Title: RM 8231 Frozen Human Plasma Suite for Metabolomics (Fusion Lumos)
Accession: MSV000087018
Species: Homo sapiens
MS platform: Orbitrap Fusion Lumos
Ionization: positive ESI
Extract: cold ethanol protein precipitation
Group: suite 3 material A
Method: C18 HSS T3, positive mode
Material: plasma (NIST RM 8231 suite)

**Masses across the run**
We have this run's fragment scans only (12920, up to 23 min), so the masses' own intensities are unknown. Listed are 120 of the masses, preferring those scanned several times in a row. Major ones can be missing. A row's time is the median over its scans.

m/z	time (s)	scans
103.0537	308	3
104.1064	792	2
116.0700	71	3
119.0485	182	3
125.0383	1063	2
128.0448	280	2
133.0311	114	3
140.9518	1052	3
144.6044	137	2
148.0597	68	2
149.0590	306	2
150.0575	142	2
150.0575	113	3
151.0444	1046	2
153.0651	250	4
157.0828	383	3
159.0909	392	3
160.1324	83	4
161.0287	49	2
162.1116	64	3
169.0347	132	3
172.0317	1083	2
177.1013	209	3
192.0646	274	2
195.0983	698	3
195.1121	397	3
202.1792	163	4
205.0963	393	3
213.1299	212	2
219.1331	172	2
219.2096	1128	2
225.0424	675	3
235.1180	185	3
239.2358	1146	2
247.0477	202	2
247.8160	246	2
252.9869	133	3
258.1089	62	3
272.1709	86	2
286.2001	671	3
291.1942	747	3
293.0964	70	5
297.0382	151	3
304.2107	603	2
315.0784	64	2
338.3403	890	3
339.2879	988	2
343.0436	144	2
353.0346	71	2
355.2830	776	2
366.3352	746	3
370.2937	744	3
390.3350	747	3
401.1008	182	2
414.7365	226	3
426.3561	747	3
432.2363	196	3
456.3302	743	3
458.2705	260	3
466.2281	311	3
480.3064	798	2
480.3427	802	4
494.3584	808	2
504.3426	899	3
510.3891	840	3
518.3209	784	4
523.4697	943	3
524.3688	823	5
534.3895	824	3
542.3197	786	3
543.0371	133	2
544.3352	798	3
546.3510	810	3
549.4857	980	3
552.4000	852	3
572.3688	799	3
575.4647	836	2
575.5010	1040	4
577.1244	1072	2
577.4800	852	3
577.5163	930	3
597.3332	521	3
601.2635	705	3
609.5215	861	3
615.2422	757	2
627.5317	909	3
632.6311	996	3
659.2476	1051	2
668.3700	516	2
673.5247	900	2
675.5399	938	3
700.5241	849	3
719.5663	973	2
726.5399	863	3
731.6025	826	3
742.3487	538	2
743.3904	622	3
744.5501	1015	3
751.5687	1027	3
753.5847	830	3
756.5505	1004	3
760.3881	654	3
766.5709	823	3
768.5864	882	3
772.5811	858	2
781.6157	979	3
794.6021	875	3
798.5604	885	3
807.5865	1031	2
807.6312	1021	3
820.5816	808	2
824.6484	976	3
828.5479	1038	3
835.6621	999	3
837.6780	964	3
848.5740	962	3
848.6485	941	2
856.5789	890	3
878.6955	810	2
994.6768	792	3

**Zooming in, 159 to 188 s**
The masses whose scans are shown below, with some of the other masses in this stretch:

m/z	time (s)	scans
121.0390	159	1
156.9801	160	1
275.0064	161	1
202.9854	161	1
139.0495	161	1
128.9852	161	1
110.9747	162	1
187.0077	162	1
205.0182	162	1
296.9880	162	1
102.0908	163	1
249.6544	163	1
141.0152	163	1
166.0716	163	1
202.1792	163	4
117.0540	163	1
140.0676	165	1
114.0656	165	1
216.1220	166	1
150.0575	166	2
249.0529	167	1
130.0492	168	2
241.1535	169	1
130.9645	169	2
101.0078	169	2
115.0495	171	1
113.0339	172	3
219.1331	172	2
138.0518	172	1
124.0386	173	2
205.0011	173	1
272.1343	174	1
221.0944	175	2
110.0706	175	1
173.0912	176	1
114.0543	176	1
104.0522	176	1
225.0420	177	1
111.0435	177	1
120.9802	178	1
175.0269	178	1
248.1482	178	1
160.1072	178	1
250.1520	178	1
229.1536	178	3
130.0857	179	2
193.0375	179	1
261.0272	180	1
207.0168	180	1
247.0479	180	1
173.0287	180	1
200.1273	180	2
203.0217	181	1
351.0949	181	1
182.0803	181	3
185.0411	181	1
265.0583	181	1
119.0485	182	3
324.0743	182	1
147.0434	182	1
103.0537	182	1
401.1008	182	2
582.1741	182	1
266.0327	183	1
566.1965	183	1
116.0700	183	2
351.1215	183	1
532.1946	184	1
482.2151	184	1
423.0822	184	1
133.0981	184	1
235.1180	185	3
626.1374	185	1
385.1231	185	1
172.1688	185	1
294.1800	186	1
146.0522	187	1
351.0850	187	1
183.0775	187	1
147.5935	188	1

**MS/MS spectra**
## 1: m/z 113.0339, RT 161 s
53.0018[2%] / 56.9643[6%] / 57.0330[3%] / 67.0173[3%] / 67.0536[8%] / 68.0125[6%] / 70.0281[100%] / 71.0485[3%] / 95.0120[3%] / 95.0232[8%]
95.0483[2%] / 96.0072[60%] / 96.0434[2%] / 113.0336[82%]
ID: Tentatively Uracil, O=c1cc[nH]c(=O)[nH]1 (C4H4N2O2, [M+H]+). Confidence 0.61. Class: Diazines.
Assigned peaks:
  m/z 68.0125 C3H2NO+ (loss of CH3NO)
  m/z 70.0281 C3H4NO+ (loss of HNCO)
  m/z 95.0232 C4H3N2O+ (loss of H2O)
  m/z 96.0072 C4H2NO2+ (loss of NH3)
  m/z 113.0336 C4H5N2O2+ (precursor)
Candidates for C4H4N2O2 [M+H]+, with the chance of each:
  Uracil, O=c1cc[nH]c(=O)[nH]1 0.61
  not listed 0.39

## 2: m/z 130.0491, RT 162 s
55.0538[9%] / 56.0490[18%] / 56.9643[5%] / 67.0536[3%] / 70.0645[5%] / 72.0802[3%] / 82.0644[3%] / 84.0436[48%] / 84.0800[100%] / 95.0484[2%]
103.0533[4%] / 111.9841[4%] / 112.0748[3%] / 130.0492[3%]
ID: Ion C5H8NO3+, likely [M+H]+ of C5H7NO3; structure open. Some main peaks are unassigned, so the spectrum may be mixed.

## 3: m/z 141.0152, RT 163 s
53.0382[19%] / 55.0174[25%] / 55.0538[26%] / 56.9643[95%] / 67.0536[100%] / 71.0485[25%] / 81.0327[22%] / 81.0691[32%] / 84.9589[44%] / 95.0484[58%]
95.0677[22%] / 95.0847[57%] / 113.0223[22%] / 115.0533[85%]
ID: Ion formula probably C6H5O4+. Some main peaks are unassigned, so the spectrum may be mixed.

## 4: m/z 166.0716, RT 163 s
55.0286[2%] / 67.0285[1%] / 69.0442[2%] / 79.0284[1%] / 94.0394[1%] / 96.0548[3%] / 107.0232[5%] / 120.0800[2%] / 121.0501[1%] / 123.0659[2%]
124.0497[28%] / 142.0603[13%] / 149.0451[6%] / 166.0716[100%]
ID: Tentatively 7-MeG, Cn1cnc2nc(N)nc(O)c21 (C6H7N5O, [M+H]+). Confidence 0.68. Class: Imidazopyrimidines.
Assigned peaks:
  m/z 55.0286 C2H3N2+ (loss of C4H5N3O)
  m/z 69.0442 C3H5N2+ (loss of C3H3N3O)
  m/z 79.0284 C4H3N2+ (loss of C2H5N3O)
  m/z 96.0548 C4H6N3+ (loss of C2H2N2O)
  m/z 107.0232 C5H3N2O+ (loss of CH5N3)
  m/z 121.0501 C5H5N4+ (loss of CH3NO)
  m/z 123.0659 C5H7N4+ (loss of HNCO)
  m/z 124.0497 C5H6N3O+ (loss of CH2N2)
  m/z 149.0451 C6H5N4O+ (loss of NH3)
  m/z 166.0716 C6H8N5O+ (precursor)
Candidates for C6H7N5O [M+H]+, with the chance of each:
  7-MeG, Cn1cnc2nc(N)nc(O)c21 0.68
  9-Methylguanine, Cn1cnc2c(O)nc(N)nc21 0.06
  not listed 0.26

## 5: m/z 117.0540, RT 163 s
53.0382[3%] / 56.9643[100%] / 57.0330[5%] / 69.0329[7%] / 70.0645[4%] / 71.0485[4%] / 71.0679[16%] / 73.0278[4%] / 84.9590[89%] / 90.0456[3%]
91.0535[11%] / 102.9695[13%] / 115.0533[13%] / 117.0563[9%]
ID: Ion formula probably C5H9O3+. This spectrum alone may not be enough to confirm it. Some main peaks are unassigned, so the spectrum may be mixed.

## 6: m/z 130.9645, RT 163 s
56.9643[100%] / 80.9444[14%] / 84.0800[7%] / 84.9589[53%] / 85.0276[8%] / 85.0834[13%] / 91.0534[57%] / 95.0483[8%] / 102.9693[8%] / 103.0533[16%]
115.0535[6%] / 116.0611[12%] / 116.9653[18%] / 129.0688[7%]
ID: Mass differences fit CH2O2 to 84.9589, C2H2O3 to 56.9643.

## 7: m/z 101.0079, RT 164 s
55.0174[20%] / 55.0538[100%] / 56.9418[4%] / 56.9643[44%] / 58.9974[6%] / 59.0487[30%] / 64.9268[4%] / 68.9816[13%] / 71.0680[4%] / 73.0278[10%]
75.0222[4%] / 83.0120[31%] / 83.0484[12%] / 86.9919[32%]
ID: Mass differences fit CH4O to 68.9816.

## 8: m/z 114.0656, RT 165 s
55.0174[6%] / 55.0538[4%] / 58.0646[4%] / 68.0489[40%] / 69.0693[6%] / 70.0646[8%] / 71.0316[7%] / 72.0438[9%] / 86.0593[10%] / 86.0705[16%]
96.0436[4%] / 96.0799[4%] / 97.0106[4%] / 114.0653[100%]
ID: Ion C4H8N3O+, likely [M+H]+ of C4H7N3O; structure open.

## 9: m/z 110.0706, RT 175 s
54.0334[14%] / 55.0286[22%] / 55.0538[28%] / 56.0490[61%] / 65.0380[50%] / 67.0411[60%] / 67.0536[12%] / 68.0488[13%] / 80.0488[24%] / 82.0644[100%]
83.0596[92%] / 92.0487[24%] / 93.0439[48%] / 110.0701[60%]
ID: The ion is C5H8N3+. May be an in-source fragment. Confidence 1.00.
Assigned peaks:
  m/z 54.0334 C3H4N+ (loss of C2H4N2)
  m/z 55.0286 C2H3N2+ (loss of C3H5N)
  m/z 55.0538 C4H7+ (loss of CHN3)
  m/z 56.0490 C3H6N+ (loss of C2H2N2)
  m/z 68.0488 C4H6N+ (loss of CH2N2)
  m/z 83.0596 C4H7N2+ (loss of HCN)
  m/z 93.0439 C5H5N2+ (loss of NH3)
  m/z 110.0701 C5H8N3+ (precursor)

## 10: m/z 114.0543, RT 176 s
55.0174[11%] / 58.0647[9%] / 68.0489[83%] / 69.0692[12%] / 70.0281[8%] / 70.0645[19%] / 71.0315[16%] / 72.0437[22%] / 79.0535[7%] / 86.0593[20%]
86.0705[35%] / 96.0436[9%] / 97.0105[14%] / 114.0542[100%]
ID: Ion C5H8NO2+, likely [M+H]+ of C5H7NO2; structure open. Confidence 0.87.
Assigned peaks:
  m/z 55.0174 C3H3O+ (loss of C2H5NO)
  m/z 58.0647 C3H8N+ (loss of C2O2)
  m/z 68.0489 C4H6N+ (loss of CH2O2)
  m/z 70.0281 C3H4NO+ (loss of C2H4O)
  m/z 70.0645 C4H8N+ (loss of CO2)
  m/z 72.0437 C3H6NO+ (loss of C2H2O)
  m/z 86.0593 C4H8NO+ (loss of CO)
  m/z 96.0436 C5H6NO+ (loss of H2O)
  m/z 114.0542 C5H8NO2+ (precursor)

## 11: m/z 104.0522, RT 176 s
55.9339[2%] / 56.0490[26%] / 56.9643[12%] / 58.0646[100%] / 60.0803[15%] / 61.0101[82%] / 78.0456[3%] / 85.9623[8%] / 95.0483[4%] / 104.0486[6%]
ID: Ion C4H10NS+, likely [M+H]+ of C4H9NS; structure open. Confidence 0.95.
Assigned peaks:
  m/z 56.0490 C3H6N+ (loss of CH4S)
  m/z 58.0646 C3H8N+ (loss of CH2S)
  m/z 60.0803 C3H10N+ (loss of CS)
  m/z 61.0101 C2H5S+ (loss of C2H5N)
Candidates for C4H9NS [M+H]+, with the chance of each:
  CSCCC=N (in silico) 0.15
  1-(methylsulfanylmethyl)aziridine, CSCN1CC1 0.08
  N-(methylsulfanylmethyl)ethenamine, C=CNCSC 0.07
  not listed 0.70

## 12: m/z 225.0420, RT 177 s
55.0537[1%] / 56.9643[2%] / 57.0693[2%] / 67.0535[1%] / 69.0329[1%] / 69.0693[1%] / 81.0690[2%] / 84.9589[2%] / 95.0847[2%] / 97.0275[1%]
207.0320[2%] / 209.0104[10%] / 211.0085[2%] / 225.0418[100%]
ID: Fragments with one fitting formula: 97.0275 C5H5O2+, 81.0690 C6H9+, 69.0693 C5H9+, 69.0329 C4H5O+, 67.0535 C5H7+, 57.0693 C4H9+, 55.0537 C4H7+.

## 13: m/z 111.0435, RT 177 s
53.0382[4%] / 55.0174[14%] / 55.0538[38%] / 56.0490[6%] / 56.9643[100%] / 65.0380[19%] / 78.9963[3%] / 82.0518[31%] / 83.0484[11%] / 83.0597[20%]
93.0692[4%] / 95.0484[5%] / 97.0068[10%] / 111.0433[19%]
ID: Ion C6H7O2+, likely [M+H]+ of C6H6O2; structure open. Some main peaks are unassigned, so the spectrum may be mixed.

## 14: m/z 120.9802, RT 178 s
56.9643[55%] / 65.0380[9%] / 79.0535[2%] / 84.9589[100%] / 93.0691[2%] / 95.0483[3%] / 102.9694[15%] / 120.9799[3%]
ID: Likely calcium adduct ion: CaCH5O4+. Confidence 0.56.

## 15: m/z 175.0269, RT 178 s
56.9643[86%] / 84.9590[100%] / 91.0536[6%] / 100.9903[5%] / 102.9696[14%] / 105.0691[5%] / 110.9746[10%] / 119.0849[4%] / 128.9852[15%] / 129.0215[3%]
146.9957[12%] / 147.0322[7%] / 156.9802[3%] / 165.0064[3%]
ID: Likely calcium adduct ion: CaC5H11O4+. Confidence 0.71.

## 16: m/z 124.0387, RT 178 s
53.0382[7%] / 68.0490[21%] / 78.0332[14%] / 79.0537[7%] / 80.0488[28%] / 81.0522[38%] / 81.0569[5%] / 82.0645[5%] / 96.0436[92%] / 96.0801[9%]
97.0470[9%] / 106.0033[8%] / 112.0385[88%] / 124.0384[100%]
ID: Ion C6H6NO2+, likely [M+H]+ of C6H5NO2; structure open. Confidence 0.81.
Assigned peaks:
  m/z 53.0382 C4H5+ (loss of C2HNO2)
  m/z 68.0490 C4H6N+ (loss of C2O2)
  m/z 78.0332 C5H4N+ (loss of CH2O2)
  m/z 80.0488 C5H6N+ (loss of CO2)
  m/z 96.0436 C5H6NO+ (loss of CO)
  m/z 124.0384 C6H6NO2+ (precursor)

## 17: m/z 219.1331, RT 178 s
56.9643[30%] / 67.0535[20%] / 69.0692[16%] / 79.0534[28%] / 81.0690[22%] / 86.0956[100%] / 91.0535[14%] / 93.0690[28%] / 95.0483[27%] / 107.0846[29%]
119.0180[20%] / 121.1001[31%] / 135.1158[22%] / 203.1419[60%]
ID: Ion C9H19N2O4+, likely [M+H]+ of C9H18N2O4; structure open. Confidence 0.95. Class: Carboxylic acids and derivatives.
Assigned peaks:
  m/z 67.0535 C5H7+ (loss of C4H12N2O4)
  m/z 69.0692 C5H9+ (loss of C4H10N2O4)
  m/z 79.0534 C6H7+
  m/z 81.0690 C6H9+ (loss of C3H10N2O4)
  m/z 86.0956 C5H12N+ (loss of C4H7NO4)
  m/z 91.0535 C7H7+
  m/z 93.0690 C7H9+
  m/z 95.0483 C6H7O+
  m/z 107.0846 C8H11+
Candidates for C9H18N2O4 [M+H]+, with the chance of each:
  isoleucylserine, CCC(C)C(N)C(=O)NC(CO)C(=O)O 0.18
  not listed 0.82

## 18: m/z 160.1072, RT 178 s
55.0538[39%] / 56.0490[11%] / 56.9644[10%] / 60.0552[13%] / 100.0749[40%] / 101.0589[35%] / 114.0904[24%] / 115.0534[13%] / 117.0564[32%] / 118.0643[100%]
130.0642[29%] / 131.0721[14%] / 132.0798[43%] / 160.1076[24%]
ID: Ion formula probably C6H14N3O2+. Some main peaks are unassigned, so the spectrum may be mixed.

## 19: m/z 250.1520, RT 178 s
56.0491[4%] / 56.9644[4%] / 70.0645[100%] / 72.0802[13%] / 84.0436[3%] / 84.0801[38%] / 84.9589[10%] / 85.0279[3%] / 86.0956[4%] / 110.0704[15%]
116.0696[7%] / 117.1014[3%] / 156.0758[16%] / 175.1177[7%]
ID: Fragments with one fitting formula: 156.0758 C6H10N3O2+, 116.0696 C5H10NO2+, 110.0704 C5H8N3+, 84.0801 C5H10N+, 72.0802 C4H10N+, 70.0645 C4H8N+. Possible markers: 84.0801 (lysine or pipecolate immonium), 70.0645 (proline immonium).

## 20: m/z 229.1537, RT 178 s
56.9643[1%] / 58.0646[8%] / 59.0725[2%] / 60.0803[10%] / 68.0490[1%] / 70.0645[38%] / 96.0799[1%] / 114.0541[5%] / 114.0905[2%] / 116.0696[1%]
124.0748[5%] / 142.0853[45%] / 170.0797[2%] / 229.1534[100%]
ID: Tentatively Tmap, CC(C(=O)N1CCCC1C(=O)[O-])[N+](C)(C)C (C11H21N2O3, [M]+). Confidence 0.70. Class: Carboxylic acids and derivatives.
Assigned peaks:
  m/z 58.0646 C3H8N+ (loss of C8H13NO3)
  m/z 60.0803 C3H10N+ (loss of C8H11NO3)
  m/z 70.0645 C4H8N+ (loss of C7H13NO3)
  m/z 114.0541 C5H8NO2+ (loss of C6H13NO)
  m/z 124.0748 C7H10NO+ (loss of C4H11NO2)
  m/z 142.0853 C7H12NO2+ (loss of C4H9NO)
  m/z 170.0797 C8H12NO3+ (loss of C3H9N)
  m/z 229.1534 C11H21N2O3+ (precursor)
Candidates for C11H20N2O3 [M]+, with the chance of each:
  Tmap, CC(C(=O)N1CCCC1C(=O)[O-])[N+](C)(C)C 0.70
  not listed 0.30

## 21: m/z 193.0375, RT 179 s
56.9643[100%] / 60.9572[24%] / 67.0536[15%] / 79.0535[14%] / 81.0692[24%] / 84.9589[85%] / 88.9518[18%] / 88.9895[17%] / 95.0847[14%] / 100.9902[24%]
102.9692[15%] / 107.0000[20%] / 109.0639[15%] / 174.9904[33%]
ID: Likely calcium adduct ion: CaC5H13O5+. Confidence 0.75.

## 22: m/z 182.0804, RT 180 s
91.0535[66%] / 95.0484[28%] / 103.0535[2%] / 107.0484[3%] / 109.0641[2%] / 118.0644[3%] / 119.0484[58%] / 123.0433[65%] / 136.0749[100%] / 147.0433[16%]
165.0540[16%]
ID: Putatively Tyrosine (C9H11NO3, [M+H]+): c1cc(O)ccc1CC(N)C(=O)O.
Assigned peaks:
  m/z 91.0535 C7H7+ (loss of C2H5NO3)
  m/z 95.0484 C6H7O+ (loss of C3H5NO2)
  m/z 103.0535 C8H7+ (loss of CH5NO3)
  m/z 107.0484 C7H7O+ (loss of C2H5NO2)
  m/z 109.0641 C7H9O+ (loss of C2H3NO2)
  m/z 118.0644 C8H8N+ (loss of CH2O2 + H2O)
  m/z 119.0484 C8H7O+ (loss of CH5NO2)
  m/z 123.0433 C7H7O2+ (loss of C2H5NO)
  m/z 136.0749 C8H10NO+ (loss of CH2O2)
  m/z 147.0433 C9H7O2+ (loss of H2O + NH3)
  m/z 165.0540 C9H9O3+ (loss of NH3)

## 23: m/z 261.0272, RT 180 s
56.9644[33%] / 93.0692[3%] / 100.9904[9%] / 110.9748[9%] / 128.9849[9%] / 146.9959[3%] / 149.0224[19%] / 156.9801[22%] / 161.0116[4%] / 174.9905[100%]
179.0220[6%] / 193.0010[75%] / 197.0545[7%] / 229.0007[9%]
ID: Likely calcium adduct ion: CaC8H13O7+. Confidence 0.82.

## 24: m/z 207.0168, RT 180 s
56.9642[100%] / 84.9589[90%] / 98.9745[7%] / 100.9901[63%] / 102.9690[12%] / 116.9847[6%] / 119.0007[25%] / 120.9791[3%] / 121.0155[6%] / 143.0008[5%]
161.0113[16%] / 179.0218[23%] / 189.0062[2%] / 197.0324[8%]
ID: Likely calcium adduct ion: CaC5H11O6+. Confidence 0.72.

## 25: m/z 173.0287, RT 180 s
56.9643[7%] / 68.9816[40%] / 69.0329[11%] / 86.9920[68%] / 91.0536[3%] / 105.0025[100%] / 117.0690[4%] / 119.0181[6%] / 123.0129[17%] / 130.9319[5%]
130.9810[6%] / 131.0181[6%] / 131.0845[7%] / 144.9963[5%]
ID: Likely magnesium adduct ion: MgC5H9O5+. Confidence 0.55.

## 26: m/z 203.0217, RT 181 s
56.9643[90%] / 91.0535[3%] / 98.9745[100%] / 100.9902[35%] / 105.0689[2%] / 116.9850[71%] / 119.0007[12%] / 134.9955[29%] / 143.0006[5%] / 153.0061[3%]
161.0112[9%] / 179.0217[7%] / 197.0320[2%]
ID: Likely calcium adduct ion: CaC6H11O5+. Confidence 0.87.

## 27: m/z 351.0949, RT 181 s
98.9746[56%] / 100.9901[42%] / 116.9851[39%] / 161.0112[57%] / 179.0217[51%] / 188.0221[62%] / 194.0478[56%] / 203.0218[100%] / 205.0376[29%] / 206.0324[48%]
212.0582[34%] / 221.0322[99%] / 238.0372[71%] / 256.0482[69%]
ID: Likely calcium adduct ion: CaC12H23O9+. Confidence 0.82.

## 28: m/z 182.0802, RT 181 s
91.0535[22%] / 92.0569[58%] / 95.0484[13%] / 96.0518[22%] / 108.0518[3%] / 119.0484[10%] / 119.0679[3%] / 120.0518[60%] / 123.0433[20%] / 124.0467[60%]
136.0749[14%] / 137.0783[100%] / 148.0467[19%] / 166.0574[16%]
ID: The ion is C9H12NO3+. Some main peaks are unassigned, so the spectrum may be mixed.

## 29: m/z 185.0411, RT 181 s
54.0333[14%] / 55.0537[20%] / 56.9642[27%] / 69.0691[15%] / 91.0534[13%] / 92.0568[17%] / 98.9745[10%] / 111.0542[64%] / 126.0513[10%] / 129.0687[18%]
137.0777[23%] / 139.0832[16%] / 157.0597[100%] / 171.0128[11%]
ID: Ion formula probably C6H10NaO5+. This ion alone may not settle the call. Some main peaks are unassigned, so the spectrum may be mixed.

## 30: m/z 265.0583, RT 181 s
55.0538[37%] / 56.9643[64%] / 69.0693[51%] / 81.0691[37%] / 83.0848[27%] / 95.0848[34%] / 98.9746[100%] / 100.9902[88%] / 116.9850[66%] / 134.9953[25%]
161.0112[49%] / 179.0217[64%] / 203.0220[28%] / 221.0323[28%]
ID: Likely calcium adduct ion: CaC8H17O7+. Confidence 0.61.

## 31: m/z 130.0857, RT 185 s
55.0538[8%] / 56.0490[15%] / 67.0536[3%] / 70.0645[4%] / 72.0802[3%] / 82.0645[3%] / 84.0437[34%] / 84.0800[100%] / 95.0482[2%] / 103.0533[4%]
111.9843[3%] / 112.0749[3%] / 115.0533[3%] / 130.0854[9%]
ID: The ion is C6H12NO2+. Confidence 1.00.
Assigned peaks:
  m/z 55.0538 C4H7+ (loss of C2H5NO2)
  m/z 56.0490 C3H6N+ (loss of C3H6O2)
  m/z 70.0645 C4H8N+ (loss of C2H4O2)
  m/z 84.0437 C4H6NO+ (loss of C2H6O)
  m/z 84.0800 C5H10N+ (loss of CH2O2)
  m/z 130.0854 C6H12NO2+ (precursor)

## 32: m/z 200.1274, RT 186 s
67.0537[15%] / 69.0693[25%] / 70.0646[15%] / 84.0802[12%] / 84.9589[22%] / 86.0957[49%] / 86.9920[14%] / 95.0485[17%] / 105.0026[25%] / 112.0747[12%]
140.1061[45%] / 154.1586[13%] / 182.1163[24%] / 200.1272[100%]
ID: The ion is C10H18NO3+. Confidence 0.98.
Assigned peaks:
  m/z 67.0537 C5H7+ (loss of C5H11NO3)
  m/z 69.0693 C5H9+ (loss of C5H9NO3)
  m/z 70.0646 C4H8N+ (loss of C6H10O3)
  m/z 84.0802 C5H10N+ (loss of C5H8O3)
  m/z 86.0957 C5H12N+ (loss of C5H6O3)
  m/z 95.0485 C6H7O+ (loss of C4H11NO2)
  m/z 112.0747 C6H10NO+ (loss of C4H8O2)
  m/z 140.1061 C8H14NO+ (loss of C2H4O2)
  m/z 182.1163 C10H16NO2+ (loss of H2O)
  m/z 200.1272 C10H18NO3+ (precursor)

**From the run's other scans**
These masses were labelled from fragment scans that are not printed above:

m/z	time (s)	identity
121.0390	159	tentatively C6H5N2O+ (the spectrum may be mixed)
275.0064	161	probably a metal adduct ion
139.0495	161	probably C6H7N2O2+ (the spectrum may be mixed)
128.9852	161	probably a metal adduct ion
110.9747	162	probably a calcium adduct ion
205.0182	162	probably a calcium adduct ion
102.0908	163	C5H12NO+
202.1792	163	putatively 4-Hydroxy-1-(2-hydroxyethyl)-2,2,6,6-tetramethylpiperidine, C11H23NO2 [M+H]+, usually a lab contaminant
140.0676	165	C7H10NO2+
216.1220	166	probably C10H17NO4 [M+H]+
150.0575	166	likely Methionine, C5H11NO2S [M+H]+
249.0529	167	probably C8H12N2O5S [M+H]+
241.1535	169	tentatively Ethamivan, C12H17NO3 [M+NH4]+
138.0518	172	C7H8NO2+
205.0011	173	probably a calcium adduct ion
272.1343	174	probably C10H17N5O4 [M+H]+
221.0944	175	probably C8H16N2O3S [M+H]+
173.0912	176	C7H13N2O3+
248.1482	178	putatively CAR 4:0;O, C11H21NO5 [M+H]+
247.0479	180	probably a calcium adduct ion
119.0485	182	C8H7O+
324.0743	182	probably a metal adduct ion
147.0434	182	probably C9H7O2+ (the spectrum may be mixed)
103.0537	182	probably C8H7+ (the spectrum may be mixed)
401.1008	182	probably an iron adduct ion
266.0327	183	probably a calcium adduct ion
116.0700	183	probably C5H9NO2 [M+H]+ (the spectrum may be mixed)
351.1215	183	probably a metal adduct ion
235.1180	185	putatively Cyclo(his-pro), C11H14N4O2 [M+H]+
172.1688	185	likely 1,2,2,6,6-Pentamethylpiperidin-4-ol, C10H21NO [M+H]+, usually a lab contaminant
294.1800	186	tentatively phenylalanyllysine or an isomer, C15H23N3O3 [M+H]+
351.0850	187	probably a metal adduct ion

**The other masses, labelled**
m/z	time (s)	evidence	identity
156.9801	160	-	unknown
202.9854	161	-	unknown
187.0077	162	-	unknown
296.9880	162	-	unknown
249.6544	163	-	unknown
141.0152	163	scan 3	tentatively C6H5O4+ (the spectrum may be mixed)
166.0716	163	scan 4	tentatively 7-MeG, C6H7N5O [M+H]+
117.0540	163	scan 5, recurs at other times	tentatively C5H9O3+ (the spectrum may be mixed) (perhaps background, or a peak's tail)
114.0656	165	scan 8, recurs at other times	probably C4H7N3O [M+H]+ (perhaps background, or a peak's tail)
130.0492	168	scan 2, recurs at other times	probably C5H7NO3 [M+H]+ (the spectrum may be mixed) (perhaps background, or a peak's tail)
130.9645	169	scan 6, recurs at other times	unknown (perhaps background, or a peak's tail)
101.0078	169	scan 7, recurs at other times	unknown (perhaps background, or a peak's tail)
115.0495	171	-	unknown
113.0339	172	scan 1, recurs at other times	tentatively Uracil, C4H4N2O2 [M+H]+ (perhaps background, or a peak's tail)
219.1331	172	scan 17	probably C9H18N2O4 [M+H]+
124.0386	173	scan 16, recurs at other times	probably C6H5NO2 [M+H]+ (perhaps background, or a peak's tail)
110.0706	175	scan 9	C5H8N3+
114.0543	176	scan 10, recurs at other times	probably C5H7NO2 [M+H]+ (perhaps background, or a peak's tail)
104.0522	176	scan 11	probably C4H9NS [M+H]+
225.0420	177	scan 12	unknown
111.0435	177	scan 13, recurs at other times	probably C6H6O2 [M+H]+ (the spectrum may be mixed) (perhaps background, or a peak's tail)
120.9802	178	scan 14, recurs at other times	probably a calcium adduct ion (perhaps background, or a peak's tail)
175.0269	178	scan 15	probably a calcium adduct ion
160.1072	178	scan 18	tentatively C6H14N3O2+ (the spectrum may be mixed)
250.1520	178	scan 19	unknown
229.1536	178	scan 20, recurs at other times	tentatively Tmap, C11H21N2O3 [M]+ (perhaps background, or a peak's tail)
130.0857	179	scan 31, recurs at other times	C6H12NO2+ (perhaps background, or a peak's tail)
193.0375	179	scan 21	probably a calcium adduct ion
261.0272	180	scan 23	probably a calcium adduct ion
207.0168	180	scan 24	probably a calcium adduct ion
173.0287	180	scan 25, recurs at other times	probably a magnesium adduct ion (perhaps background, or a peak's tail)
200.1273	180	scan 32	C10H18NO3+
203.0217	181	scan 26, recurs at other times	probably a calcium adduct ion (perhaps background, or a peak's tail)
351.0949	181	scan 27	probably a calcium adduct ion
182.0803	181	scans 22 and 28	putatively Tyrosine, C9H11NO3 [M+H]+
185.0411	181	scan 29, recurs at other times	tentatively C6H10NaO5+ (the spectrum may be mixed) (perhaps background, or a peak's tail)
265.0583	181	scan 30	probably a calcium adduct ion
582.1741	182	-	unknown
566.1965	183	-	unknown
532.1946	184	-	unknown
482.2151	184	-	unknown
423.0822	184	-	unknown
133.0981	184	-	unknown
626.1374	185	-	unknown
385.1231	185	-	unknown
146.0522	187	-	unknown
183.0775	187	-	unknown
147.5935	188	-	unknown